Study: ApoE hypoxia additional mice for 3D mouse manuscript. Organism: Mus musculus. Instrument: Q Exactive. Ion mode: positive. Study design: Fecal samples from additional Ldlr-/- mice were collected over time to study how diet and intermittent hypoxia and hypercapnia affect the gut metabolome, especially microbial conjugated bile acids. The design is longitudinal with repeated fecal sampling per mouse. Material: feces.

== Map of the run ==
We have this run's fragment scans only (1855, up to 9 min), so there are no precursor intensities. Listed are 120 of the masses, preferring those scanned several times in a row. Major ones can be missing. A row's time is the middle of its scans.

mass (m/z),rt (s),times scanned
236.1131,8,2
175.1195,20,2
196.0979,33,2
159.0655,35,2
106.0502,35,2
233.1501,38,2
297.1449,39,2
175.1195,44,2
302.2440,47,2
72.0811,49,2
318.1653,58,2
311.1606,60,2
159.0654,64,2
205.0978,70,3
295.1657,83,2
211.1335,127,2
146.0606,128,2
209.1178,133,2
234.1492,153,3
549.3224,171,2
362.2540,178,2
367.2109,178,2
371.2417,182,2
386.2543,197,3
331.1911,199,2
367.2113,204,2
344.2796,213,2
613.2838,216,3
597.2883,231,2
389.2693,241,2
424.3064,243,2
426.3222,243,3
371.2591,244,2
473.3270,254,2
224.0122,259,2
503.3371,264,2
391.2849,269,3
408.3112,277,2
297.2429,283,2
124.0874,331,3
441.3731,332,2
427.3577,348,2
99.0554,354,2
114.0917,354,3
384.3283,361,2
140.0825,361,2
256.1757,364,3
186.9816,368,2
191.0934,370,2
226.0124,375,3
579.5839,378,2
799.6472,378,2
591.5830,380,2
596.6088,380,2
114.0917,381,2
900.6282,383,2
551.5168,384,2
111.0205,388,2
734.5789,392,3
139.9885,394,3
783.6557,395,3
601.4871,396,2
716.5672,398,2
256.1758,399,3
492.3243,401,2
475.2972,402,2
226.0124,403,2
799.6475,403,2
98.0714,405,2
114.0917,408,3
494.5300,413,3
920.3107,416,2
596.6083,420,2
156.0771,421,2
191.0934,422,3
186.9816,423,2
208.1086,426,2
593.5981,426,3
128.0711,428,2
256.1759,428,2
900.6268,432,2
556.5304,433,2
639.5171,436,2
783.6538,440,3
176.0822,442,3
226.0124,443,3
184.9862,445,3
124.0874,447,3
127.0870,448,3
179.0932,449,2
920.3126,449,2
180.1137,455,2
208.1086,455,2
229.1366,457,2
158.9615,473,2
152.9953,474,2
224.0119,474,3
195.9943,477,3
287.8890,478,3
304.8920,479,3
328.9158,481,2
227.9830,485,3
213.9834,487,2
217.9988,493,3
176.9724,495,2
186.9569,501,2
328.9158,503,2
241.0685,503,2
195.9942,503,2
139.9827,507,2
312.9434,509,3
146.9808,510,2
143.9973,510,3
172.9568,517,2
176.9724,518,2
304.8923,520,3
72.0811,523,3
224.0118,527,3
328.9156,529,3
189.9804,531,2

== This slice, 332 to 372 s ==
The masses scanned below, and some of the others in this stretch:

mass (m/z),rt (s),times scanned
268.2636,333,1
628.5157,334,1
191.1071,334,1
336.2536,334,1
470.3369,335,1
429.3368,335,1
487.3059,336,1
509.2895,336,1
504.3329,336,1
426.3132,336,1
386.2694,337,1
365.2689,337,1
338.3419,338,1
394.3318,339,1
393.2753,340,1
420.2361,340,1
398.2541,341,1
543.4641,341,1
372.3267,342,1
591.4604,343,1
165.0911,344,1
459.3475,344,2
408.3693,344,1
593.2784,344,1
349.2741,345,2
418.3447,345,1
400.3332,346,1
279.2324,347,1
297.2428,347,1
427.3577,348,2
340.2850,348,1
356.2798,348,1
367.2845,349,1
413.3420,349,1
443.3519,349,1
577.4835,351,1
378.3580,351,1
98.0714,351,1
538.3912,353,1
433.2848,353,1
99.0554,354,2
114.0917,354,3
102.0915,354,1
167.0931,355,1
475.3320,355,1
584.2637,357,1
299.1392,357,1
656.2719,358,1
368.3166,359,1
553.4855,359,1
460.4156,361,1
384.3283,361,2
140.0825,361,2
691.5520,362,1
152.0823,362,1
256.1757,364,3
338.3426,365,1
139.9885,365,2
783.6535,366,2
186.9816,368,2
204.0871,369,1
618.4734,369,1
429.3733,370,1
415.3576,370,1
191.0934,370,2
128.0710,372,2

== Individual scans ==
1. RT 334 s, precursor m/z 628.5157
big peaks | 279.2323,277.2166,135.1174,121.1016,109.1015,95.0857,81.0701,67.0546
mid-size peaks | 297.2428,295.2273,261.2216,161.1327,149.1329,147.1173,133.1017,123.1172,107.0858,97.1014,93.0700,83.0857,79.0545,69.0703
C36H70NO7+; most likely C36H66O7 as [M+NH4]+. No structure assigned.
Peaks: 67.0546 = C5H7+; 69.0703 = C5H9+; 79.0545 = C6H7+; 81.0701 = C6H9+; 83.0857 = C6H11+; 93.0700 = C7H9+; 95.0857 = C7H11+; 97.1014 = C7H13+; 107.0858 = C8H11+; 109.1015 = C8H13+; 121.1016 = C9H13+; 123.1172 = C9H15+; 133.1017 = C10H13+; 135.1174 = C10H15+; 147.1173 = C11H15+; 149.1329 = C11H17+; 161.1327 = C12H17+; 261.2216 = C18H29O+; 277.2166 = C18H29O2+; 279.2323 = C18H31O2+; 295.2273 = C18H31O3+; 297.2428 = C18H33O3+

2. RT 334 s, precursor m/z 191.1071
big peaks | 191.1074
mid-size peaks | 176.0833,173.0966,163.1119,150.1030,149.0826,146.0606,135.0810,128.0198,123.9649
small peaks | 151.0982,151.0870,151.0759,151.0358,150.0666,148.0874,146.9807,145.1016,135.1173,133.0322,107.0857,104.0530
Ion formula C12H15O2+; adduct and structure open.

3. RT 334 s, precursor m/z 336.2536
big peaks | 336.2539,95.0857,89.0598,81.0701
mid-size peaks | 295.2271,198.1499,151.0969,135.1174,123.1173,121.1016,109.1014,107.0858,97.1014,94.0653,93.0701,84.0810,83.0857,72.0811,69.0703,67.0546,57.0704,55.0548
Ion formula C20H34NO3+; adduct and structure open.
Peaks: 55.0548 = C4H7+; 57.0704 = C4H9+; 67.0546 = C5H7+; 69.0703 = C5H9+; 72.0811 = C4H10N+; 81.0701 = C6H9+; 83.0857 = C6H11+; 84.0810 = C5H10N+; 93.0701 = C7H9+; 94.0653 = C6H8N+; 95.0857 = C7H11+; 97.1014 = C7H13+; 107.0858 = C8H11+; 109.1014 = C8H13+; 121.1016 = C9H13+; 123.1173 = C9H15+; 135.1174 = C10H15+; 198.1499 = C11H20NO2+; 295.2271 = C18H31O3+ (loss of C2H3N); 336.2539 = C20H34NO3+ precursor

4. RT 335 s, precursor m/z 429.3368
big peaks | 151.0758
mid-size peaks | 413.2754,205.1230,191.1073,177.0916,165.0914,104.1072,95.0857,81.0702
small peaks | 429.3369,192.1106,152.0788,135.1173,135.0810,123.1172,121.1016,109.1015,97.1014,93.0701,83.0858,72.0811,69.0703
Ion formula C28H45O3+; adduct and structure open. Class: Prenol lipids.
Peaks: 69.0703 = C5H9+; 81.0702 = C6H9+; 83.0858 = C6H11+; 93.0701 = C7H9+; 95.0857 = C7H11+; 97.1014 = C7H13+; 109.1015 = C8H13+; 123.1172 = C9H15+; 135.0810 = C9H11O+; 135.1173 = C10H15+; 151.0758 = C9H11O2+; 165.0914 = C10H13O2+; 177.0916 = C11H13O2+; 191.1073 = C12H15O2+; 205.1230 = C13H17O2+; 429.3369 = C28H45O3+ precursor
Chance of each structure: 0.14 13'-Carboxy-gamma-tocopherol, Cc1c(O)cc2c(c1C)OC(C)(CCCC(C)CCCC(C)CCCC(C)C(=O)O)CC2 as [M+H-H2O]+; 0.05 CC(C)=CCCC(C)=CCCC(C)=CCCC(C)(O)CCc1cc(O)c(C)c(C)c1O as [M+H]+; 0.04 CC(C)=CCCC(C)=CCCC(C)=CCCC(C)(O)CCc1c(C)c(O)cc(C)c1O as [M+H]+; 0.77 not listed

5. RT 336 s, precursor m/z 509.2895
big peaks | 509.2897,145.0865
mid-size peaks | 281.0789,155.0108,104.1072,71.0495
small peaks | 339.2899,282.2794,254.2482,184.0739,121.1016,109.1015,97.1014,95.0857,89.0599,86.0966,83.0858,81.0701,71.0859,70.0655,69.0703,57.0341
Ion formula C29H42NaO6+; adduct and structure open. This ion alone may not settle the call.
Peaks: 57.0341 = C3H5O+; 69.0703 = C5H9+; 71.0495 = C4H7O+; 81.0701 = C6H9+; 83.0858 = C6H11+; 95.0857 = C7H11+; 97.1014 = C7H13+; 109.1015 = C8H13+; 145.0865 = C7H13O3+; 281.0789 = C15H14NaO4+; 339.2899 = C21H39O3+; 509.2897 = C29H42NaO6+ precursor

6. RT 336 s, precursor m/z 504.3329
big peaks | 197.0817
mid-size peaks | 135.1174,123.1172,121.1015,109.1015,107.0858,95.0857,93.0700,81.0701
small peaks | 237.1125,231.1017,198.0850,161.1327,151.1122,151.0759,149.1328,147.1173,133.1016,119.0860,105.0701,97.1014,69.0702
Ion formula C29H46NO6+; adduct and structure open.
Peaks: 69.0702 = C5H9+; 81.0701 = C6H9+; 93.0700 = C7H9+; 95.0857 = C7H11+; 97.1014 = C7H13+; 105.0701 = C8H9+; 107.0858 = C8H11+; 109.1015 = C8H13+; 119.0860 = C9H11+; 121.1015 = C9H13+; 123.1172 = C9H15+; 133.1016 = C10H13+; 135.1174 = C10H15+; 147.1173 = C11H15+; 149.1328 = C11H17+; 151.0759 = C9H11O2+; 151.1122 = C10H15O+; 161.1327 = C12H17+; 197.0817 = C10H13O4+; 231.1017 = C14H15O3+; 237.1125 = C13H17O4+

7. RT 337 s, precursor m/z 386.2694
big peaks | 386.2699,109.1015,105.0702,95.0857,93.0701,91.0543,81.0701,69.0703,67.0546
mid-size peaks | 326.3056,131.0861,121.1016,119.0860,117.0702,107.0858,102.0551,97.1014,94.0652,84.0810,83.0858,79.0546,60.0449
Ion formula C24H36NO3+; adduct and structure open.
Peaks: 60.0449 = C2H6NO+; 67.0546 = C5H7+; 69.0703 = C5H9+; 79.0546 = C6H7+; 81.0701 = C6H9+; 83.0858 = C6H11+; 84.0810 = C5H10N+; 91.0543 = C7H7+; 93.0701 = C7H9+; 94.0652 = C6H8N+; 95.0857 = C7H11+; 97.1014 = C7H13+; 102.0551 = C4H8NO2+; 105.0702 = C8H9+; 107.0858 = C8H11+; 109.1015 = C8H13+; 117.0702 = C9H9+; 119.0860 = C9H11+; 121.1016 = C9H13+; 131.0861 = C10H11+; 386.2699 = C24H36NO3+ precursor

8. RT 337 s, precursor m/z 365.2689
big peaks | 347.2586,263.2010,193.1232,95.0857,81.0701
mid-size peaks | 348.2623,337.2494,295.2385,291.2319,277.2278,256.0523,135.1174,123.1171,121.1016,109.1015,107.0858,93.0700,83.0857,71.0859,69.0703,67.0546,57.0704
Formula only (level 4): ion C22H37O4+; adduct uncertain.
Peaks: 57.0704 = C4H9+; 67.0546 = C5H7+; 69.0703 = C5H9+; 71.0859 = C5H11+; 81.0701 = C6H9+; 83.0857 = C6H11+; 93.0700 = C7H9+; 95.0857 = C7H11+; 107.0858 = C8H11+; 109.1015 = C8H13+; 121.1016 = C9H13+; 123.1171 = C9H15+; 135.1174 = C10H15+; 193.1232 = C12H17O2+; 263.2010 = C17H27O2+; 291.2319 = C19H31O2+ (loss of C3H6O2); 347.2586 = C22H35O3+ (loss of H2O)

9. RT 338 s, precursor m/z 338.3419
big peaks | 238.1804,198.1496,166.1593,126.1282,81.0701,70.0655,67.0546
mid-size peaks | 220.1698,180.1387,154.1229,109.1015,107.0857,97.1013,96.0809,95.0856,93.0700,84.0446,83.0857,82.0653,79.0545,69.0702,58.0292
C22H44NO+; most likely C22H43NO as [M+H]+. No structure assigned.
Peaks: 58.0292 = C2H4NO+; 67.0546 = C5H7+; 69.0702 = C5H9+; 70.0655 = C4H8N+; 79.0545 = C6H7+; 81.0701 = C6H9+; 82.0653 = C5H8N+; 83.0857 = C6H11+; 84.0446 = C4H6NO+; 93.0700 = C7H9+; 95.0856 = C7H11+; 96.0809 = C6H10N+; 97.1013 = C7H13+; 107.0857 = C8H11+; 109.1015 = C8H13+; 126.1282 = C8H16N+; 154.1229 = C9H16NO+; 166.1593 = C11H20N+

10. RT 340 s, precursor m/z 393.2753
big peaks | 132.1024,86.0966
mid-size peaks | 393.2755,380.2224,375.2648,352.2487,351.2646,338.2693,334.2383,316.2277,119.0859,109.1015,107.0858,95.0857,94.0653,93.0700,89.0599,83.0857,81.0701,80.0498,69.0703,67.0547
Ion formula C22H37N2O4+; adduct and structure open. This ion alone may not settle the call.
Peaks: 67.0547 = C5H7+; 69.0703 = C5H9+; 80.0498 = C5H6N+; 81.0701 = C6H9+; 83.0857 = C6H11+; 86.0966 = C5H12N+; 93.0700 = C7H9+; 94.0653 = C6H8N+; 95.0857 = C7H11+; 107.0858 = C8H11+; 109.1015 = C8H13+; 119.0859 = C9H11+; 132.1024 = C6H14NO2+; 316.2277 = C20H30NO2+ (loss of C2H7NO2); 334.2383 = C20H32NO3+ (loss of C2H5NO); 338.2693 = C20H36NO3+ (loss of C2HNO); 351.2646 = C20H35N2O3+ (loss of C2H2O); 352.2487 = C20H34NO4+ (loss of C2H3N); 375.2648 = C22H35N2O3+ (loss of H2O); 393.2755 = C22H37N2O4+ precursor

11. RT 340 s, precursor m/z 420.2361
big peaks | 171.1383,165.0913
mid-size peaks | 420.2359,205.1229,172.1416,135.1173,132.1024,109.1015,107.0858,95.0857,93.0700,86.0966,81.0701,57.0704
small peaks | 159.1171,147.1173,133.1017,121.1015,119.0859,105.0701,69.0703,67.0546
Tentative composition C21H35NNaO6+. This ion alone may not settle the call.
Peaks: 57.0704 = C4H9+; 67.0546 = C5H7+; 69.0703 = C5H9+; 81.0701 = C6H9+; 86.0966 = C5H12N+; 93.0700 = C7H9+; 95.0857 = C7H11+; 105.0701 = C8H9+; 107.0858 = C8H11+; 109.1015 = C8H13+; 119.0859 = C9H11+; 121.1015 = C9H13+; 132.1024 = C6H14NO2+; 133.1017 = C10H13+; 135.1173 = C10H15+; 147.1173 = C11H15+; 159.1171 = C12H15+; 165.0913 = C10H13O2+; 171.1383 = C10H19O2+; 205.1229 = C13H17O2+; 420.2359 = C21H35NNaO6+ precursor

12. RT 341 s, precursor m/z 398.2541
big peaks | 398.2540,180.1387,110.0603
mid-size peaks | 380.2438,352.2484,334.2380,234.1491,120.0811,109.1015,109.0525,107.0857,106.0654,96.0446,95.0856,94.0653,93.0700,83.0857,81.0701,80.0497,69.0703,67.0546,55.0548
Ion formula C21H36NO6+; adduct and structure open.
Peaks: 55.0548 = C4H7+; 67.0546 = C5H7+; 69.0703 = C5H9+; 80.0497 = C5H6N+; 81.0701 = C6H9+; 83.0857 = C6H11+; 93.0700 = C7H9+; 94.0653 = C6H8N+; 95.0856 = C7H11+; 96.0446 = C5H6NO+; 106.0654 = C7H8N+; 107.0857 = C8H11+; 109.0525 = C6H7NO+•; 109.1015 = C8H13+; 110.0603 = C6H8NO+; 120.0811 = C8H10N+; 180.1387 = C11H18NO+; 234.1491 = C14H20NO2+; 334.2380 = C20H32NO3+ (loss of CH2O2 + H2O); 352.2484 = C20H34NO4+ (loss of CH2O2); 380.2438 = C21H34NO5+ (loss of H2O); 398.2540 = C21H36NO6+ precursor

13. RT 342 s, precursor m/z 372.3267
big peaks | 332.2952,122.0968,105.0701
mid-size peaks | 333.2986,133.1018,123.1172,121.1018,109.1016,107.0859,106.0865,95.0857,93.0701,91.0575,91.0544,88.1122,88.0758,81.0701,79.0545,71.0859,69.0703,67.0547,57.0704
C25H42NO+; most likely C25H41NO as [M+H]+. No structure assigned.
Peaks: 57.0704 = C4H9+; 67.0547 = C5H7+; 69.0703 = C5H9+; 71.0859 = C5H11+; 79.0545 = C6H7+; 81.0701 = C6H9+; 88.0758 = C4H10NO+; 88.1122 = C5H14N+; 91.0544 = C7H7+; 93.0701 = C7H9+; 95.0857 = C7H11+; 105.0701 = C8H9+; 107.0859 = C8H11+; 109.1016 = C8H13+; 121.1018 = C9H13+; 122.0968 = C8H12N+; 123.1172 = C9H15+; 133.1018 = C10H13+; 332.2952 = C22H38NO+ (loss of C3H4)

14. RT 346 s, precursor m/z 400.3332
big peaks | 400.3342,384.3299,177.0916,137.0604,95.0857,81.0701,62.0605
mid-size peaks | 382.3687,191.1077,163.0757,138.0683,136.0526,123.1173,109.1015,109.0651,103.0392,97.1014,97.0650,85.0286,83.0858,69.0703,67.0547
By mass alone: 137.0604 C8H9O2+, 123.1173 C9H15+, 109.1015 C8H13+, 109.0651 C7H9O+, 103.0392 C4H7O3+, 97.1014 C7H13+, 97.0650 C6H9O+, 95.0857 C7H11+, 85.0286 C4H5O2+, 83.0858 C6H11+, 81.0701 C6H9+, 69.0703 C5H9+, 67.0547 C5H7+, 62.0605 C2H8NO+. No confident formula. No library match.

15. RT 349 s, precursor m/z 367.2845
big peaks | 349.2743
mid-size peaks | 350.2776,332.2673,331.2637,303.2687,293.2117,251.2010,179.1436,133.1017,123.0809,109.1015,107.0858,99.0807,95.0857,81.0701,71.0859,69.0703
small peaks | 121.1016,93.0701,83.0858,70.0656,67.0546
C22H39O4+; most likely C22H38O4 as [M+H]+. No structure assigned.
Peaks: 67.0546 = C5H7+; 69.0703 = C5H9+; 71.0859 = C5H11+; 81.0701 = C6H9+; 83.0858 = C6H11+; 93.0701 = C7H9+; 95.0857 = C7H11+; 99.0807 = C6H11O+; 107.0858 = C8H11+; 109.1015 = C8H13+; 121.1016 = C9H13+; 123.0809 = C8H11O+; 133.1017 = C10H13+; 179.1436 = C12H19O+; 251.2010 = C16H27O2+; 293.2117 = C18H29O3+ (loss of C4H10O); 303.2687 = C21H35O+ (loss of CH2O2 + H2O); 331.2637 = C22H35O2+ (loss of 2 H2O); 349.2743 = C22H37O3+ (loss of H2O)

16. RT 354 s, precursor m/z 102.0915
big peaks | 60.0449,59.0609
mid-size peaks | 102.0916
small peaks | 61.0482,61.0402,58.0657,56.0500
Ion formula C5H12NO+; adduct and structure open. Some main peaks are unassigned, so the spectrum may be mixed.

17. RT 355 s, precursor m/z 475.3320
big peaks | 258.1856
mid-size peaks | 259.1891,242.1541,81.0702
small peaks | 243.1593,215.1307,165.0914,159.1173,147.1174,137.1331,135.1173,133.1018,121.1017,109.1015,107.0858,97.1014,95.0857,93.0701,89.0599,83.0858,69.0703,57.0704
By mass alone: 109.1015 C8H13+, 95.0857 C7H11+, 81.0702 C6H9+, 69.0703 C5H9+. Candidate ion formulas, none certain: C31H43N2O2+, score 0.35. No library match.

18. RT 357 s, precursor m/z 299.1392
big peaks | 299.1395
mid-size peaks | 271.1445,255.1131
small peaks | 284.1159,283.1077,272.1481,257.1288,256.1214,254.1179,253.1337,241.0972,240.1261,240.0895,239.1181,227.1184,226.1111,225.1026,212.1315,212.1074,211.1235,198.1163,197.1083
Tentative composition C17H19N2O3+.
Peaks: 197.1083 = C13H13N2+; 211.1235 = C14H15N2+ (loss of C3H4O3); 212.1074 = C14H14NO+ (loss of C3H5NO2); 212.1315 = C14H16N2+•; 225.1026 = C14H13N2O+ (loss of C3H6O2); 227.1184 = C14H15N2O+ (loss of C3H4O2); 239.1181 = C15H15N2O+ (loss of C2H4O2); 240.1261 = C15H16N2O+•; 241.0972 = C14H13N2O2+ (loss of C3H6O); 253.1337 = C16H17N2O+ (loss of CH2O2); 254.1179 = C16H16NO2+ (loss of CH3NO); 255.1131 = C15H15N2O2+ (loss of C2H4O); 257.1288 = C15H17N2O2+ (loss of C2H2O); 271.1445 = C16H19N2O2+ (loss of CO); 283.1077 = C16H15N2O3+ (loss of CH4); 284.1159 = C16H16N2O3+•; 299.1395 = C17H19N2O3+ precursor

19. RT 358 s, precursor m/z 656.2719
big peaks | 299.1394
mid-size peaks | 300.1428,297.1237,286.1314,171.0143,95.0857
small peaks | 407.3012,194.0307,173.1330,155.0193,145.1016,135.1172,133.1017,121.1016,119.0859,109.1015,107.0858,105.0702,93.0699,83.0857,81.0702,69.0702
By mass alone: 145.1016 C11H13+, 133.1017 C10H13+, 121.1016 C9H13+, 119.0859 C9H11+, 109.1015 C8H13+, 107.0858 C8H11+, 95.0857 C7H11+, 81.0702 C6H9+, 69.0702 C5H9+. No confident formula. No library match.

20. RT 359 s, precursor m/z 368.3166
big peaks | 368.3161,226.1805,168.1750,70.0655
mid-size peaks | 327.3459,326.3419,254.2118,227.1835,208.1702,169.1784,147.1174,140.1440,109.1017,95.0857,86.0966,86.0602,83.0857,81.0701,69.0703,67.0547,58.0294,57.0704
Tentative composition C22H42NO3+.
Peaks: 57.0704 = C4H9+; 58.0294 = C2H4NO+; 67.0547 = C5H7+; 69.0703 = C5H9+; 70.0655 = C4H8N+; 81.0701 = C6H9+; 83.0857 = C6H11+; 86.0602 = C4H8NO+; 86.0966 = C5H12N+; 95.0857 = C7H11+; 109.1017 = C8H13+; 140.1440 = C9H18N+; 147.1174 = C11H15+; 168.1750 = C11H22N+; 208.1702 = C13H22NO+; 226.1805 = C13H24NO2+; 254.2118 = C15H28NO2+; 368.3161 = C22H42NO3+ precursor

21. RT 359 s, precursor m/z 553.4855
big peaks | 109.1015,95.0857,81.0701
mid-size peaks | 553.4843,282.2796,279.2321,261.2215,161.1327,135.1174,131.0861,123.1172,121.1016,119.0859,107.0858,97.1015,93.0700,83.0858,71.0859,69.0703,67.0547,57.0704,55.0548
Tentative composition C34H65O5+.
Peaks: 55.0548 = C4H7+; 57.0704 = C4H9+; 67.0547 = C5H7+; 69.0703 = C5H9+; 71.0859 = C5H11+; 81.0701 = C6H9+; 83.0858 = C6H11+; 93.0700 = C7H9+; 95.0857 = C7H11+; 97.1015 = C7H13+; 107.0858 = C8H11+; 109.1015 = C8H13+; 119.0859 = C9H11+; 121.1016 = C9H13+; 123.1172 = C9H15+; 131.0861 = C10H11+; 135.1174 = C10H15+; 161.1327 = C12H17+; 261.2215 = C18H29O+; 279.2321 = C18H31O2+; 553.4843 = C34H65O5+ precursor

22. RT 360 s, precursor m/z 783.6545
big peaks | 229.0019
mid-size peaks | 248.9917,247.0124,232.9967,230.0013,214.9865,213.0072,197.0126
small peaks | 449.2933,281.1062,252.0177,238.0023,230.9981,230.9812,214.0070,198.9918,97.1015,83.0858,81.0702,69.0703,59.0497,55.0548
By mass alone: 83.0858 C6H11+, 69.0703 C5H9+, 59.0497 C3H7O+. No confident formula. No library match.

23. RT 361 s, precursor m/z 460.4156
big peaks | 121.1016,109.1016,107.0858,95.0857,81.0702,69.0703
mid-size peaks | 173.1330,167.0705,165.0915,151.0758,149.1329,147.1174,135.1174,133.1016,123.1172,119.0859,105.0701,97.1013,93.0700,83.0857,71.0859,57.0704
C30H54NO2+; most likely C30H50O2 as [M+NH4]+. No structure assigned. Class: Prenol lipids.
Peaks: 57.0704 = C4H9+; 69.0703 = C5H9+; 71.0859 = C5H11+; 81.0702 = C6H9+; 83.0857 = C6H11+; 93.0700 = C7H9+; 95.0857 = C7H11+; 97.1013 = C7H13+; 105.0701 = C8H9+; 107.0858 = C8H11+; 109.1016 = C8H13+; 119.0859 = C9H11+; 121.1016 = C9H13+; 123.1172 = C9H15+; 133.1016 = C10H13+; 135.1174 = C10H15+; 147.1174 = C11H15+; 149.1329 = C11H17+; 151.0758 = C9H11O2+; 165.0915 = C10H13O2+; 173.1330 = C13H17+
Chance of each structure for C30H50O2 [M+NH4]+: 0.20 diepoxysqualene, CC(=CCCC=C(C)CCC=C(C)CCC1OC1(C)C)CCC=C(C)CCC1OC1(C)C; 0.03 CC(=CCCC=C(C)CCC1OC1(C)C)CCC=C(C)CCC=C(C)CCC1OC1(C)C; 0.77 not listed

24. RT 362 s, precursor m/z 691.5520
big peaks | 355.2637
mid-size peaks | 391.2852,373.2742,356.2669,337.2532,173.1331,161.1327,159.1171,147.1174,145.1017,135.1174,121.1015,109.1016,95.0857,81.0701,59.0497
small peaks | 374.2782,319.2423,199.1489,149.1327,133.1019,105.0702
Candidate ion formulas, none certain: C42H75O7+, score 0.87. If right, neutral C42H74O7, [M+H]+. Under C42H75O7+: peaks explained: 391.2852 C24H39O4+, 373.2742 C24H37O3+, 355.2637 C24H35O2+, 337.2532 C24H33O+, 319.2423 C24H31+, 199.1489 C15H19+, 173.1331 C13H17+, 161.1327 C12H17+, 159.1171 C12H15+, 149.1327 C11H17+, 147.1174 C11H15+, 145.1017 C11H13+, 135.1174 C10H15+, 133.1019 C10H13+, 121.1015 C9H13+, 109.1016 C8H13+, 105.0702 C8H9+, 95.0857 C7H11+, 81.0701 C6H9+, 59.0497 C3H7O+. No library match.

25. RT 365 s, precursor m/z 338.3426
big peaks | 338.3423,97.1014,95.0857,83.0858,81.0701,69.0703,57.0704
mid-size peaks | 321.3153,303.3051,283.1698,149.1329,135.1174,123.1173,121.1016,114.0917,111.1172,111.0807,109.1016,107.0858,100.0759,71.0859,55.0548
Ion formula C22H44NO+; adduct and structure open. Class: Fatty Acyls.
Peaks: 55.0548 = C4H7+; 57.0704 = C4H9+; 69.0703 = C5H9+; 71.0859 = C5H11+; 81.0701 = C6H9+; 83.0858 = C6H11+; 95.0857 = C7H11+; 97.1014 = C7H13+; 100.0759 = C5H10NO+; 107.0858 = C8H11+; 109.1016 = C8H13+; 111.0807 = C7H11O+; 111.1172 = C8H15+; 114.0917 = C6H12NO+; 121.1016 = C9H13+; 123.1173 = C9H15+; 135.1174 = C10H15+; 149.1329 = C11H17+; 303.3051 = C22H39+ (loss of H2O + NH3); 321.3153 = C22H41O+ (loss of NH3); 338.3423 = C22H44NO+ precursor

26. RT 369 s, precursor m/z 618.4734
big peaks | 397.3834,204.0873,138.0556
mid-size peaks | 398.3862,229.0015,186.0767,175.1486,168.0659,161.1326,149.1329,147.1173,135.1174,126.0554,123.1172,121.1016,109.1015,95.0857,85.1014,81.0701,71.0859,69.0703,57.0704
C37H64NO6+; most likely C37H63NO6 as [M+H]+. No structure assigned. Class: Steroids and steroid derivatives.
Peaks: 57.0704 = C4H9+; 69.0703 = C5H9+; 71.0859 = C5H11+; 81.0701 = C6H9+; 85.1014 = C6H13+; 95.0857 = C7H11+; 109.1015 = C8H13+; 121.1016 = C9H13+; 123.1172 = C9H15+; 126.0554 = C6H8NO2+; 135.1174 = C10H15+; 138.0556 = C7H8NO2+; 147.1173 = C11H15+; 149.1329 = C11H17+; 161.1326 = C12H17+; 168.0659 = C8H10NO3+; 175.1486 = C13H19+; 186.0767 = C8H12NO4+; 204.0873 = C8H14NO5+; 397.3834 = C29H49+
Chance of each structure for C37H63NO6 [M+H]+: 0.21 CCC(CCC(C)C1CCC2C3CC=C4CC(OC5OC(CO)C(O)C(O)C5NC(C)=O)CCC4(C)C3CCC12C)C(C)C; 0.79 not listed

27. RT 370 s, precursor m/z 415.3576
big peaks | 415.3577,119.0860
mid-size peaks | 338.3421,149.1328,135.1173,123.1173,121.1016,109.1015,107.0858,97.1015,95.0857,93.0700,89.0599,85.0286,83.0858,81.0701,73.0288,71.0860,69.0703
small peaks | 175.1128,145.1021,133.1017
C28H47O2+; most likely C28H46O2 as [M+H]+. No structure assigned. Class: Steroids and steroid derivatives.
Peaks: 69.0703 = C5H9+; 71.0860 = C5H11+; 73.0288 = C3H5O2+; 81.0701 = C6H9+; 83.0858 = C6H11+; 85.0286 = C4H5O2+; 93.0700 = C7H9+; 95.0857 = C7H11+; 97.1015 = C7H13+; 107.0858 = C8H11+; 109.1015 = C8H13+; 119.0860 = C9H11+; 121.1016 = C9H13+; 123.1173 = C9H15+; 133.1017 = C10H13+; 135.1173 = C10H15+; 145.1021 = C11H13+; 149.1328 = C11H17+; 175.1128 = C12H15O+; 415.3577 = C28H47O2+ precursor
Chance of each structure for C28H46O2 [M+H]+: 0.04 7-Ketocampesterol, CC(C)C(C)CCC(C)C1CCC2C3C(=O)C=C4CC(O)CCC4(C)C3CCC12C; 0.04 CCC(CCCC1CCC2C3C(=O)C=C4CC(O)CCC4(C)C3CCC12C)C(C)C; 0.04 CC(C)C(C)CCC(C)C1CCC2C3C(C=O)=C4CC(O)CCC4(C)C3CCC12C; 0.88 not listed

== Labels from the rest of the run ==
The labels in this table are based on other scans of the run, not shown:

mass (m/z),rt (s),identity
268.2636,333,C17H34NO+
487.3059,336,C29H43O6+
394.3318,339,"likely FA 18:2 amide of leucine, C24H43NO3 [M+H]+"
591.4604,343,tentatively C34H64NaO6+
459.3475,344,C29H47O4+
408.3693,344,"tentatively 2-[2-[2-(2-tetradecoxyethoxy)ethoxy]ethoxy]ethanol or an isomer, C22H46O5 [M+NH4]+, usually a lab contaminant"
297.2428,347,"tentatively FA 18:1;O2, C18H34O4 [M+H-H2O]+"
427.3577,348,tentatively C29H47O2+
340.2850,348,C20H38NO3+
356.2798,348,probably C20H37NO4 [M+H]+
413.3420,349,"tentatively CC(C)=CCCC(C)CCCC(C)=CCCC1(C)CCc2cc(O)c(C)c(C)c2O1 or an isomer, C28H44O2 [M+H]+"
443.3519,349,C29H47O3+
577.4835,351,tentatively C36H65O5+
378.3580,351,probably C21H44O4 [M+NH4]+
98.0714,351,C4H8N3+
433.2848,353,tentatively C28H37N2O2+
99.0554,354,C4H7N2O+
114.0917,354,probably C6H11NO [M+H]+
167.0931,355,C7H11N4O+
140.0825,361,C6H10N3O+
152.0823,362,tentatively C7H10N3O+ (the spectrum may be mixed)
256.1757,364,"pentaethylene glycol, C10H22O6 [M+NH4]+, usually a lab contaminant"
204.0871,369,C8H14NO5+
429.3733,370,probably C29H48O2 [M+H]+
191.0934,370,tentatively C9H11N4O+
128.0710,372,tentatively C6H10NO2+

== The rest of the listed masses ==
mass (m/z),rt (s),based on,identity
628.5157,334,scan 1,probably C36H66O7 [M+NH4]+
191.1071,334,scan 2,probably C12H15O2+
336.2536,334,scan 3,C20H34NO3+
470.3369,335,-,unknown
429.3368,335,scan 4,C28H45O3+
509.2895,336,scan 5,probably C29H42NaO6+
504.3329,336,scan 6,C29H46NO6+
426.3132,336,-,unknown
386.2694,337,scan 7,C24H36NO3+
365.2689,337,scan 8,C22H37O4+
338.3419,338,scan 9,probably C22H43NO [M+H]+
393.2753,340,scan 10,probably C22H37N2O4+
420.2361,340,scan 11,tentatively C21H35NNaO6+
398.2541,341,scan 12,C21H36NO6+
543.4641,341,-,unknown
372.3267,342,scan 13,probably C25H41NO [M+H]+
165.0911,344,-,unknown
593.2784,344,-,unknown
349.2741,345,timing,probably [M+H-H2O]+ of the molecule that gives 367.2845 (C22H38O4)
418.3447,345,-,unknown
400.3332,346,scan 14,unknown
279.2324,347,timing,probably [M+H-2H2O]+ of the molecule that gives 297.2428 (tentatively FA 18:1;O2)
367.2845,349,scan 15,probably C22H38O4 [M+H]+
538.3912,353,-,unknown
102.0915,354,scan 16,probably C5H12NO+ (the spectrum may be mixed)
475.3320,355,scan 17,unknown
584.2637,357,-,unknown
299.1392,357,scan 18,tentatively C17H19N2O3+
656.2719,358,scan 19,unknown
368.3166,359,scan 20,tentatively C22H42NO3+
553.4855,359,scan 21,tentatively C34H65O5+
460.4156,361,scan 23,probably C30H50O2 [M+NH4]+
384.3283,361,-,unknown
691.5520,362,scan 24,unknown
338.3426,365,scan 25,C22H44NO+
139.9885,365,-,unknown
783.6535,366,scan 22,unknown
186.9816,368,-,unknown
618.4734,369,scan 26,probably C37H63NO6 [M+H]+
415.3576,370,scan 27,probably C28H46O2 [M+H]+

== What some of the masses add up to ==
- At 347 s, 2 masses probably come from one molecule, tentatively FA 18:1;O2 (C18H34O4): 297.2428 [M+H-H2O]+ and 279.2324 [M+H-2H2O]+.
- At 349 s, 2 masses probably come from one molecule, C22H38O4: 367.2845 [M+H]+ and 349.2741 [M+H-H2O]+.